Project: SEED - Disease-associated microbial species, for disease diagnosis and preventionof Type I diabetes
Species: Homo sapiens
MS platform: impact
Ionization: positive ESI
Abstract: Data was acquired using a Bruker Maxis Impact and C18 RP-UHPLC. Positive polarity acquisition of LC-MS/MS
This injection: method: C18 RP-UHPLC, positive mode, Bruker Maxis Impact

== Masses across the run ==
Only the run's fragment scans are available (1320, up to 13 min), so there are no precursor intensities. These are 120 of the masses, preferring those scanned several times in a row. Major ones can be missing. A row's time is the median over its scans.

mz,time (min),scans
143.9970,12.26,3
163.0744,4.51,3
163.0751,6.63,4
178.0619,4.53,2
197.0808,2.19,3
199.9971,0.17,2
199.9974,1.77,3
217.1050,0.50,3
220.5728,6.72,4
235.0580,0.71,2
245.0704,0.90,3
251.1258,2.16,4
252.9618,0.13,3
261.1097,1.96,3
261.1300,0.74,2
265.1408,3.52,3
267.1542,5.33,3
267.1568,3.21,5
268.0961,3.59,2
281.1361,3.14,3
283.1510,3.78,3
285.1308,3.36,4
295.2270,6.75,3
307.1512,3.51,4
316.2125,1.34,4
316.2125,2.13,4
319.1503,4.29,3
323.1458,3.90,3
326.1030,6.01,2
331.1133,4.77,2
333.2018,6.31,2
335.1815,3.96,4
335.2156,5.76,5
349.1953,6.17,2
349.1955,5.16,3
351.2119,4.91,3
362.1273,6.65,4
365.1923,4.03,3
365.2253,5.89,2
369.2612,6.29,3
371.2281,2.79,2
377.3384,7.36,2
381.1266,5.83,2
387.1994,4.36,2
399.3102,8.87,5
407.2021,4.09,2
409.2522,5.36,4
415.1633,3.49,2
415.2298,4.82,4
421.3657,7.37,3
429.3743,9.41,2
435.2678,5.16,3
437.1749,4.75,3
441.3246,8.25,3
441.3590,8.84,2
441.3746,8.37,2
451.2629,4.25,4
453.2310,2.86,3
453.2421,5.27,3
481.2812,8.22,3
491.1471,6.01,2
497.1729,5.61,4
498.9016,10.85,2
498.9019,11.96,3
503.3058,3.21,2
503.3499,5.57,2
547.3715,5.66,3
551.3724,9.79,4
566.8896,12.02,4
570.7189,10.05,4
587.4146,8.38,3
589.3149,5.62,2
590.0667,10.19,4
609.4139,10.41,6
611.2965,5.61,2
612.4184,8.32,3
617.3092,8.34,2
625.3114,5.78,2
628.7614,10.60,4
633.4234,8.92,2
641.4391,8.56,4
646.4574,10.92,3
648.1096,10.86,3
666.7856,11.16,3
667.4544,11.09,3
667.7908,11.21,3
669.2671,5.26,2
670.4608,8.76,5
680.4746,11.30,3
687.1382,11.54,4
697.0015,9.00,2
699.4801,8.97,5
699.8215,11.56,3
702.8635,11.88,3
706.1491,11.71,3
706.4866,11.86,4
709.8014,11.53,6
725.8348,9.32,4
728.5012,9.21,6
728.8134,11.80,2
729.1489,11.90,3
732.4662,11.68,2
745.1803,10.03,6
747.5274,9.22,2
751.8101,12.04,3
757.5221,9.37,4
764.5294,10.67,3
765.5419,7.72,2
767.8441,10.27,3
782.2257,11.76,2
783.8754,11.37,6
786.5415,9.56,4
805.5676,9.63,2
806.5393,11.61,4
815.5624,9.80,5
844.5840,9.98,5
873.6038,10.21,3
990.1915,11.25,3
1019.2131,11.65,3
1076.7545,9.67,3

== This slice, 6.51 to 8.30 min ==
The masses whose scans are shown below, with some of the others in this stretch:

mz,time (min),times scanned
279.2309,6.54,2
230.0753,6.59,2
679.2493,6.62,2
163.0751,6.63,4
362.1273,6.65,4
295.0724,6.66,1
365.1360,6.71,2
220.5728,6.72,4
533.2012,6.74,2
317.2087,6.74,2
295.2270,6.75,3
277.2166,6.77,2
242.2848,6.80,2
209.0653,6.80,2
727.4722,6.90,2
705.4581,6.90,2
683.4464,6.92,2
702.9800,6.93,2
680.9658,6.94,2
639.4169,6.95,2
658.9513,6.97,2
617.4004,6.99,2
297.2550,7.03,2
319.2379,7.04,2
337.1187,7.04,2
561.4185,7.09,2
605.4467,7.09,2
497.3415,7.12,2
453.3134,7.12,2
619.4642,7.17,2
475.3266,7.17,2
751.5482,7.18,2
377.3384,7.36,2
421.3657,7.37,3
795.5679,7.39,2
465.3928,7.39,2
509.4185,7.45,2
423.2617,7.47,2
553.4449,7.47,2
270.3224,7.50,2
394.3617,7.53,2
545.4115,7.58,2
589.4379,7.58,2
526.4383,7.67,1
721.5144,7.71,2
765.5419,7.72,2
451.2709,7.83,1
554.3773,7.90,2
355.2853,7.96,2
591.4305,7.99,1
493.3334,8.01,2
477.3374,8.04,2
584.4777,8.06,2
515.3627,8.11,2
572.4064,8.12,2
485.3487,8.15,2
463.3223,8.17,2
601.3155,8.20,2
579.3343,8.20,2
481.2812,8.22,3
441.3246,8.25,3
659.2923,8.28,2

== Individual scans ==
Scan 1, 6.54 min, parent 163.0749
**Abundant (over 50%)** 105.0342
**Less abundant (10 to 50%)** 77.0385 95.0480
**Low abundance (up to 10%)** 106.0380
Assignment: Ion formula C10H11O2+; adduct and structure open. A better scan would help confirm this.
Peak formulas, by exact mass: 77.0385: C6H5+ (loss of C4H6O2); 95.0480: C6H7O+ (loss of C4H4O); 105.0342: C7H5O+ (loss of C3H6O)
Possible structures (probability): Allyl benzoate, C=CCOC(=O)c1ccccc1 as [M+H]+: 0.34; Benzoylacetone, CC(=O)CC(=O)c1ccccc1 as [M+H]+: 0.10; 3-hydroxypropyl benzoate, O=C(OCCCO)c1ccccc1 as [M+H-H2O]+: 0.05; other: 0.51

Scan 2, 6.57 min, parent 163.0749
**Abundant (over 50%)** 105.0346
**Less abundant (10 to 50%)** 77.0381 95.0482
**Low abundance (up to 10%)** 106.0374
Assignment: Ion formula C10H11O2+; adduct and structure open. A better scan would help confirm this.
Peak formulas, by exact mass: 77.0381: C6H5+ (loss of C4H6O2); 95.0482: C6H7O+ (loss of C4H4O); 105.0346: C7H5O+ (loss of C3H6O)
Possible structures (probability): Allyl benzoate, C=CCOC(=O)c1ccccc1 as [M+H]+: 0.34; Benzoylacetone, CC(=O)CC(=O)c1ccccc1 as [M+H]+: 0.10; 3-hydroxypropyl benzoate, O=C(OCCCO)c1ccccc1 as [M+H-H2O]+: 0.05; other: 0.51

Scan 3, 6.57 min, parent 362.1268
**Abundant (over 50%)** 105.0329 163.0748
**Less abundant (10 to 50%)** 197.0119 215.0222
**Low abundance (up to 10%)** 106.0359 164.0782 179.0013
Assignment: Tentative formulas, best first: C17H21N3O4P+, score 0.13. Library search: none.

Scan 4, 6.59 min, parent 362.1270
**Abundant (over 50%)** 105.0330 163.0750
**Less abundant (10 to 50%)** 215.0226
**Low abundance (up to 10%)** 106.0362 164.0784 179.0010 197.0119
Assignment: Tentative formulas, best first: C17H21N3O4P+, score 0.13. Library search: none.

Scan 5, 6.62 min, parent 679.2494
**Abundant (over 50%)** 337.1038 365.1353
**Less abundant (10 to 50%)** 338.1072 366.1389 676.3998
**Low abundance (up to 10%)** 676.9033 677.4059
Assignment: Tentative formulas, best first: C29H43O18+, score 0.10. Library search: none.

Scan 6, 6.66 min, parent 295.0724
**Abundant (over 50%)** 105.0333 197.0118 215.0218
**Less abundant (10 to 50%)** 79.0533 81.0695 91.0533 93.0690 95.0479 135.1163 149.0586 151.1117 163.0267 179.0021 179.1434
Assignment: Formula: undetermined. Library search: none.

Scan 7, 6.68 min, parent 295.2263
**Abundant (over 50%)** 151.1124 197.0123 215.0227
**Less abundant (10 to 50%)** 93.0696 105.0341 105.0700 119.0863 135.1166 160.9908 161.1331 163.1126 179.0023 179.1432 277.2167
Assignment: C18H31O3+; most likely C18H30O3 as [M+H]+. No structure assigned.
Peak formulas, by exact mass: 93.0696: C7H9+; 105.0341: C7H5O+; 105.0700: C8H9+; 119.0863: C9H11+; 135.1166: C10H15+; 151.1124: C10H15O+; 161.1331: C12H17+; 163.1126: C11H15O+; 179.1432: C12H19O+; 277.2167: C18H29O2+ (loss of H2O)

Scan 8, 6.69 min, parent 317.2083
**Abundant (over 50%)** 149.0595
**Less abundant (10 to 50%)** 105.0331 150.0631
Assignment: Comes out with scan 7, and together they fit one molecule, C18H30O3, as [M+H]+ there and [M+Na]+ here. Tentatively the lipid FA 18:3;O (C18H30O3, [M+Na]+). Another ion of the same compound would help confirm this.
Peak formulas, by exact mass: 149.0595: C9H9O2+

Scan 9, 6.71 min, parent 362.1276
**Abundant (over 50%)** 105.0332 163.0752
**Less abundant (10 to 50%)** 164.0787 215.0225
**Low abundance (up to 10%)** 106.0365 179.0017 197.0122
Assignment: Formula: undetermined. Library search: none.

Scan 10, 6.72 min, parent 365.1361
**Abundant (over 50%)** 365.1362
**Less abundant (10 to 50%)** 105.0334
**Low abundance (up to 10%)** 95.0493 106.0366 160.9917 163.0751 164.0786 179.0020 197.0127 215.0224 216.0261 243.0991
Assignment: Tentatively Di(propylene glycol) dibenzoate, CC(COCC(C)OC(=O)c1ccccc1)OC(=O)c1ccccc1 (C20H22O5, [M+Na]+).
Peak formulas, by exact mass: 95.0493: C6H7O+; 105.0334: C7H5O+; 163.0751: C10H11O2+; 365.1362: C20H22NaO5+ precursor
Possible structures for C20H22O5 [M+Na]+ (probability): Di(propylene glycol) dibenzoate, CC(COCC(C)OC(=O)c1ccccc1)OC(=O)c1ccccc1: 0.55; 2-(2-benzoyloxypropoxy)propyl benzoate, CC(COC(=O)c1ccccc1)OCC(C)OC(=O)c1ccccc1: 0.16; 2-(1-benzoyloxypropan-2-yloxy)propyl benzoate, CC(COC(=O)c1ccccc1)OC(C)COC(=O)c1ccccc1: 0.07; other: 0.22

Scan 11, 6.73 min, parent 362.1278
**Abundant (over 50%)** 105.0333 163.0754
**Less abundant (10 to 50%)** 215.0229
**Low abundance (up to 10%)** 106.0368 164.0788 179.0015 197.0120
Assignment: Formula: undetermined. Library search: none.

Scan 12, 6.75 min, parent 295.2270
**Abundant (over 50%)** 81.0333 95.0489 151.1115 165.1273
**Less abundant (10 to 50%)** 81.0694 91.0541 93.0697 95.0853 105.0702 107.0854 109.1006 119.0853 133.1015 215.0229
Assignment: Comes out with scan 8, and the two masses fit one molecule, C18H30O3, as [M+Na]+ there and [M+H]+ here. Probably FA 18:3;O, C18H30O3, as [M+H]+.
Peak formulas, by exact mass: 81.0333: C5H5O+; 81.0694: C6H9+; 91.0541: C7H7+; 93.0697: C7H9+; 95.0489: C6H7O+; 95.0853: C7H11+; 105.0702: C8H9+; 107.0854: C8H11+; 109.1006: C8H13+; 119.0853: C9H11+; 133.1015: C10H13+; 151.1115: C10H15O+; 165.1273: C11H17O+

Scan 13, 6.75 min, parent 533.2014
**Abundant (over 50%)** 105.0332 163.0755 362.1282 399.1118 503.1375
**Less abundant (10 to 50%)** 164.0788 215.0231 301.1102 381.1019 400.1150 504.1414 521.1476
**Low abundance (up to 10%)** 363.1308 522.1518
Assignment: Best ion formula, uncertain: C26H26FN8O4+. The call may need more than this one scan.
Possible structures for C26H25FN8O4 [M+H]+ (probability): C#CCN(Cc1cc2c(=O)[nH]c(C)nc2cc1C)c1ccc(C(=O)NC(CCc2nn[nH]n2)C(=O)O)c(F)c1: 0.50; other: 0.50

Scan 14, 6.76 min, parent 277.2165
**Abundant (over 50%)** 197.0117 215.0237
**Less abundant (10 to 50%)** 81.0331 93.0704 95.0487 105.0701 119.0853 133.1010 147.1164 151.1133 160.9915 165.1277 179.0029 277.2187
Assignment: Appears at about the same time as scan 12, and together they fit one molecule, C18H30O3, as [M+H]+ there and [M+H-H2O]+ here. The ion is then C18H29O2+.
Peak formulas, by exact mass: 81.0331: C5H5O+; 93.0704: C7H9+; 95.0487: C6H7O+; 105.0701: C8H9+; 119.0853: C9H11+; 133.1010: C10H13+; 147.1164: C11H15+; 151.1133: C10H15O+; 165.1277: C11H17O+; 277.2187: C18H29O2+ precursor

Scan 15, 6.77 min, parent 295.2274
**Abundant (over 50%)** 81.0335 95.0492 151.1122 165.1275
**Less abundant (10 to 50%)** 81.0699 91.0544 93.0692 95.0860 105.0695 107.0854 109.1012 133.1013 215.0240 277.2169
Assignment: Elutes with scan 8, and together they fit one molecule, C18H30O3, as [M+Na]+ there and [M+H]+ here. Probably FA 18:3;O, C18H30O3, as [M+H]+.
Peak formulas, by exact mass: 81.0335: C5H5O+; 81.0699: C6H9+; 91.0544: C7H7+; 93.0692: C7H9+; 95.0492: C6H7O+; 95.0860: C7H11+; 105.0695: C8H9+; 107.0854: C8H11+; 109.1012: C8H13+; 133.1013: C10H13+; 151.1122: C10H15O+; 165.1275: C11H17O+; 277.2169: C18H29O2+ (loss of H2O)

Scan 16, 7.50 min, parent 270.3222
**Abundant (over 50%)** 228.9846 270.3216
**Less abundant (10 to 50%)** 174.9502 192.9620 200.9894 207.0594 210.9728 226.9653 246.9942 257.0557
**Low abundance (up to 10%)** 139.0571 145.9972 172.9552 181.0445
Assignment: Formula: undetermined. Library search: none.

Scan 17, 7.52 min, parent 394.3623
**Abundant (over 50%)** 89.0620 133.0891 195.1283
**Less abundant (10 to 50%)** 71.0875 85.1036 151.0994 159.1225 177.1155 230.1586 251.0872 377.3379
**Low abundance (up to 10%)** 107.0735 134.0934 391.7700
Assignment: Mass differences fit NH3 to 377.3379. Fragments with one fitting formula: 71.0875 C5H11+. Formula: undetermined. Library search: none.

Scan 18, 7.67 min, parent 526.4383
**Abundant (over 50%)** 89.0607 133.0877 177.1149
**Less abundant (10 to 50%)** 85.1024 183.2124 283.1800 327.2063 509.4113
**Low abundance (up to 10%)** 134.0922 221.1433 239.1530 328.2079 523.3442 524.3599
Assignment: Best ion formula, uncertain: C27H60NO8+. A better scan would help confirm this.
Peak formulas, by exact mass: 85.1024: C6H13+; 183.2124: C13H27+; 509.4113: C27H57O8+ (loss of NH3)

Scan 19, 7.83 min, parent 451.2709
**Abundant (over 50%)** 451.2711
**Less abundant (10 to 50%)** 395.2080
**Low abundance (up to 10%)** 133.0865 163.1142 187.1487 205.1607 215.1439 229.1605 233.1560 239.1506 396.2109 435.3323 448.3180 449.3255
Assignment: Mass differences fit C4H8 to 395.2080. Tentative formulas, best first: C25H39O7+, score 0.24. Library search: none.

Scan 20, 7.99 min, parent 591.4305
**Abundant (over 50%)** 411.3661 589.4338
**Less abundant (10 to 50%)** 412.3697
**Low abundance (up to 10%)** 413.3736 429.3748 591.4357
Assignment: Best ion formula, uncertain: C35H59O7+. A better scan would help confirm this.
Peak formulas, by exact mass: 411.3661: C29H47O+; 429.3748: C29H49O2+
Possible structures for C35H58O7 [M+H]+ (probability): CCC(CCC(C)C1CCC2C3C(=O)C=C4CC(OC5OC(CO)C(O)C(O)C5O)CCC4(C)C3CCC12C)C(C)C: 0.18; other: 0.82

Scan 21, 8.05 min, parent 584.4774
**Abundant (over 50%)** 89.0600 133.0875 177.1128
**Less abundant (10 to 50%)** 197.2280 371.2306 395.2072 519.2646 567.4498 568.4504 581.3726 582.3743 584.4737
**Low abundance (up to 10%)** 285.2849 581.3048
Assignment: C30H66NO9+; most likely C30H62O9 as [M+NH4]+. No structure assigned. A better scan would help confirm this.
Peak formulas, by exact mass: 89.0600: C4H9O2+; 133.0875: C6H13O3+; 177.1128: C8H17O4+; 197.2280: C14H29+; 371.2306: C16H35O9+; 567.4498: C30H63O9+ (loss of NH3); 584.4737: C30H66NO9+ precursor
Possible structures for C30H62O9 [M+NH4]+ (probability): CCCCCCCCCCCCCCOCCOCCOCCOCCOCCOCCOCCOCCO: 0.48; other: 0.52

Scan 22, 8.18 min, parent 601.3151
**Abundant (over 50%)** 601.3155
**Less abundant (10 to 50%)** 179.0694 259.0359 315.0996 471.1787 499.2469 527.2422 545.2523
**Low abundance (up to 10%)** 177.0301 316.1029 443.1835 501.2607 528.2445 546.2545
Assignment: C28H51NaO10P+; most likely C28H51O10P as [M+Na]+. No structure assigned. A better scan would help confirm this.
Peak formulas, by exact mass: 443.1835: C19H33NaO8P+; 471.1787: C20H33NaO9P+; 527.2422: C24H41NaO9P+ (loss of C4H10O); 545.2523: C24H43NaO10P+ (loss of C4H8); 601.3155: C28H51NaO10P+ precursor

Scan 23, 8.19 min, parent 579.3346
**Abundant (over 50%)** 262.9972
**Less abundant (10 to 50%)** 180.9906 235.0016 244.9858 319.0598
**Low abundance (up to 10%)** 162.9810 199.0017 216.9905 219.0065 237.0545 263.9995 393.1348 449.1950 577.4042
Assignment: Elutes with scan 22, and together they fit one molecule, C28H51O10P, as [M+Na]+ there and [M+H]+ here. That would make the ion C28H52O10P+.

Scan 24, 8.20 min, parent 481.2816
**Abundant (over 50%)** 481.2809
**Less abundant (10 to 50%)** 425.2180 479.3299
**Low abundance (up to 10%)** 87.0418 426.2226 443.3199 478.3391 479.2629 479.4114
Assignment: Best ion formula, uncertain: C32H37N2O2+. A better scan would help confirm this.

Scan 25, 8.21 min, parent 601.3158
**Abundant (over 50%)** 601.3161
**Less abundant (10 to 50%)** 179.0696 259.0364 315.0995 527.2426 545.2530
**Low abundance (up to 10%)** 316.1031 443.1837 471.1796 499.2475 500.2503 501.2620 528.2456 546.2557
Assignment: C28H51NaO10P+; most likely C28H51O10P as [M+Na]+. No structure assigned. A better scan would help confirm this.
Peak formulas, by exact mass: 443.1837: C19H33NaO8P+; 471.1796: C20H33NaO9P+; 527.2426: C24H41NaO9P+ (loss of C4H10O); 545.2530: C24H43NaO10P+ (loss of C4H8); 601.3161: C28H51NaO10P+ precursor

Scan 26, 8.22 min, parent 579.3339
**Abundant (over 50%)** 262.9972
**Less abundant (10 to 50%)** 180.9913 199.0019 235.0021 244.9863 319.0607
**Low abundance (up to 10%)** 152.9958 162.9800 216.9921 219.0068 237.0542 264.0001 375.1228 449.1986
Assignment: Comes out with scan 22, and together they fit one molecule, C28H51O10P, as [M+Na]+ there and [M+H]+ here. The ion is then C28H52O10P+.

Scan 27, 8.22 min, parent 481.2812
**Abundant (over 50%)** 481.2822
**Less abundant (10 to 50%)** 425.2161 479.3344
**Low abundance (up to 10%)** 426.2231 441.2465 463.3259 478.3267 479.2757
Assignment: Best ion formula, uncertain: C32H37N2O2+. A better scan would help confirm this.

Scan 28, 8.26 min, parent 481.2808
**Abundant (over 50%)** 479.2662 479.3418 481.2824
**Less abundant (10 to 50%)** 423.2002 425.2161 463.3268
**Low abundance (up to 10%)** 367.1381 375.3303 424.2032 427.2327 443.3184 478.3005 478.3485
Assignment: Best ion formula, uncertain: C32H37N2O2+. A better scan would help confirm this.

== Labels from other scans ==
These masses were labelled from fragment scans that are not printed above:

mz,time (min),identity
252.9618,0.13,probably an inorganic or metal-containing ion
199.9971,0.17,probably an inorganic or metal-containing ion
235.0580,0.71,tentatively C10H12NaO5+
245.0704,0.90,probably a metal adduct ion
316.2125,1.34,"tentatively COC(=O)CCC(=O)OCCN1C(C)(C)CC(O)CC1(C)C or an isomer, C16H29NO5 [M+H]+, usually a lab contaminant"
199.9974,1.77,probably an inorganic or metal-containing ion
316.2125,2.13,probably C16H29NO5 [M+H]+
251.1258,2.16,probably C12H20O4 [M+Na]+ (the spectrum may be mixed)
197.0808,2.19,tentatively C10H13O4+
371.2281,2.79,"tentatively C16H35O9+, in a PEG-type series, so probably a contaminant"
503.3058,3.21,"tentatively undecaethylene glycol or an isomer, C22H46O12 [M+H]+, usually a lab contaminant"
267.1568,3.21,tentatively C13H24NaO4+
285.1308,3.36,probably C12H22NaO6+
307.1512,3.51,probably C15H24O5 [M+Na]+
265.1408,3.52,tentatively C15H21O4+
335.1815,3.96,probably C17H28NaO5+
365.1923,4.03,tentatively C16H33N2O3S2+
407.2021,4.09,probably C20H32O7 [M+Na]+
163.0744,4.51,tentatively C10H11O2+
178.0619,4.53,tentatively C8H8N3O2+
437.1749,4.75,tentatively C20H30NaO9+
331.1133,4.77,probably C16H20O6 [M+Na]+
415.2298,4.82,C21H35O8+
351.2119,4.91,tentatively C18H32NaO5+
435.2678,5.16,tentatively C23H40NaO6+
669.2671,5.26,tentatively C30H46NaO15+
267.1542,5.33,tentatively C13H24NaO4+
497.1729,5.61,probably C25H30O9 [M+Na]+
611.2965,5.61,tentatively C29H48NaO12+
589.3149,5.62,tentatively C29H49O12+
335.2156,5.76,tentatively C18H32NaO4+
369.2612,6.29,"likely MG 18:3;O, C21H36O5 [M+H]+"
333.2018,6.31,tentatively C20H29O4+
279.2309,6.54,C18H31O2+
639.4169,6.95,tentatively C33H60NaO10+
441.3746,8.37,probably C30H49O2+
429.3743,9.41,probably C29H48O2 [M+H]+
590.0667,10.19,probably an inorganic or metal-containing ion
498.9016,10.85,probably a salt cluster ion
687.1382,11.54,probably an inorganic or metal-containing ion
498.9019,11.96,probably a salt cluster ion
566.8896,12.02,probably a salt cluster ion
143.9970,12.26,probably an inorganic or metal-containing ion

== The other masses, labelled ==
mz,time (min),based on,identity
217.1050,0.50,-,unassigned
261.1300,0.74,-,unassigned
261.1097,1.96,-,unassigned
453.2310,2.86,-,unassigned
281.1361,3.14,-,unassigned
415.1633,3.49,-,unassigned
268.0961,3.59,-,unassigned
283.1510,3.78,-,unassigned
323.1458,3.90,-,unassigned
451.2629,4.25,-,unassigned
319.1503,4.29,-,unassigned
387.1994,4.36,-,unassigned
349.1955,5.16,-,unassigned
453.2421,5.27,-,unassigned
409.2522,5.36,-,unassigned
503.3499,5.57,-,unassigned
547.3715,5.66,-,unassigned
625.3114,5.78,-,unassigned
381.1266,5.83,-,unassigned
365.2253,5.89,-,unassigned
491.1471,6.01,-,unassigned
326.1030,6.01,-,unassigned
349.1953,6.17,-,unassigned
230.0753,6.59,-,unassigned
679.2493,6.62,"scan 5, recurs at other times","unassigned (perhaps background, or a peak's tail)"
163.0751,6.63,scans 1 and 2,probably C10H11O2+
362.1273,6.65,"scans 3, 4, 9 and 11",unassigned
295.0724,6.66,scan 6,unassigned
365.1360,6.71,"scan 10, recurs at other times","tentatively Di(propylene glycol) dibenzoate, C20H22O5 [M+Na]+, usually a lab contaminant (perhaps background, or a peak's tail)"
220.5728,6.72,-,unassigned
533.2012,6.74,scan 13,tentatively C26H26FN8O4+
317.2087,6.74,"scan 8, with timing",probably [M+Na]+ of the molecule that gives 295.2270 (likely FA 18:3;O)
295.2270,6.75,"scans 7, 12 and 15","likely FA 18:3;O, C18H30O3 [M+H]+"
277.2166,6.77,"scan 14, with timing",probably [M+H-H2O]+ of the molecule that gives 295.2270 (likely FA 18:3;O)
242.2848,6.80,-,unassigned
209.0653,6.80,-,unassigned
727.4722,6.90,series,"probably an ethoxylated polymer, one of a series 44.026 Da apart in neutral mass"
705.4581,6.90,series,"probably an ethoxylated polymer, one of a series 44.026 Da apart in neutral mass"
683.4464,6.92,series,"probably an ethoxylated polymer, one of a series 44.026 Da apart in neutral mass"
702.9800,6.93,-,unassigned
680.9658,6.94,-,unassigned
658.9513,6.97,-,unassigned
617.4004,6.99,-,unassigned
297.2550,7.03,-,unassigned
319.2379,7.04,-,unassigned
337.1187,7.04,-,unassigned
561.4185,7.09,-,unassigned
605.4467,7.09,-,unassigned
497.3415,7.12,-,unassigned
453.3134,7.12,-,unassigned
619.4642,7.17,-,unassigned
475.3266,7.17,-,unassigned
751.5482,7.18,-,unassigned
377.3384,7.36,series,"probably an ethoxylated polymer, one of a series 44.026 Da apart in neutral mass"
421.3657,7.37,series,"probably an ethoxylated polymer, one of a series 44.026 Da apart in neutral mass"
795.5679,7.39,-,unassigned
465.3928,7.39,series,"probably an ethoxylated polymer, one of a series 44.026 Da apart in neutral mass"
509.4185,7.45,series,"probably an ethoxylated polymer, one of a series 44.026 Da apart in neutral mass"
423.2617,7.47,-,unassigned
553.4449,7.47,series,"probably an ethoxylated polymer, one of a series 44.026 Da apart in neutral mass"
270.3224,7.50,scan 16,unassigned
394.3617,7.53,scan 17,unassigned
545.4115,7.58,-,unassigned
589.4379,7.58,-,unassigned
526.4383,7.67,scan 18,tentatively C27H60NO8+
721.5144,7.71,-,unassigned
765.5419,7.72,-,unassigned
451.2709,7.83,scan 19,unassigned
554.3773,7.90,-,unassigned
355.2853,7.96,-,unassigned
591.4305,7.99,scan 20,tentatively C35H59O7+
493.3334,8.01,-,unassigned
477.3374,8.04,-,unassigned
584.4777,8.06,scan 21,probably C30H62O9 [M+NH4]+
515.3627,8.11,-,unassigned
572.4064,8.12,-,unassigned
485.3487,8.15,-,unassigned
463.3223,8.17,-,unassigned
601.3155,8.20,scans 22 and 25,probably C28H51O10P [M+Na]+
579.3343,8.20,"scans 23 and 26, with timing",probably [M+H]+ of the molecule that gives 601.3155 (C28H51O10P)
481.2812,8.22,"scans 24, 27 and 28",tentatively C32H37N2O2+
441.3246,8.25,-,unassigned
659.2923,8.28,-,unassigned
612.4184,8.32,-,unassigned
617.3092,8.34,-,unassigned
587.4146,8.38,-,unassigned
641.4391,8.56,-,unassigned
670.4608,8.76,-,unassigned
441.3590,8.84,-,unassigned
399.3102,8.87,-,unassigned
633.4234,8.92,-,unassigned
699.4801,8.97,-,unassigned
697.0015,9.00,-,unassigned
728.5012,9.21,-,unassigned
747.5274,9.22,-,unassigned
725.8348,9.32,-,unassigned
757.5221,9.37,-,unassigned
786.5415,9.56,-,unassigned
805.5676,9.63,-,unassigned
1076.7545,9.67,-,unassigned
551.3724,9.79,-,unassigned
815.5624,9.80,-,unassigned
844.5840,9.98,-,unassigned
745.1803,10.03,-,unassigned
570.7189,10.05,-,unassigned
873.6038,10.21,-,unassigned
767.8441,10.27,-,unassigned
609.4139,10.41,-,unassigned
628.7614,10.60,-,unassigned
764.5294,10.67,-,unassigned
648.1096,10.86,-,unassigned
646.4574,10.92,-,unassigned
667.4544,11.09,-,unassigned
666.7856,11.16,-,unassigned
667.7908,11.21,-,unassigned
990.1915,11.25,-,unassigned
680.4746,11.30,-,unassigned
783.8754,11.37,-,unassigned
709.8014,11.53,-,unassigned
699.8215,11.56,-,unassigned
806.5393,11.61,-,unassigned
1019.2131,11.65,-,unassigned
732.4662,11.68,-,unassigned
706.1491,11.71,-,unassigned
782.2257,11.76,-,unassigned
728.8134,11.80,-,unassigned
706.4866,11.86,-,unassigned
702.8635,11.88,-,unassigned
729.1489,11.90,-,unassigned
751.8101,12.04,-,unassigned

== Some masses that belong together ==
- At 6.75 min, 3 masses probably come from one molecule, likely FA 18:3;O (C18H30O3): 295.2270 [M+H]+, 317.2087 [M+Na]+ and 277.2166 [M+H-H2O]+.
- At 8.20 min, 2 masses probably come from one molecule, C28H51O10P: 601.3155 [M+Na]+ and 579.3343 [M+H]+.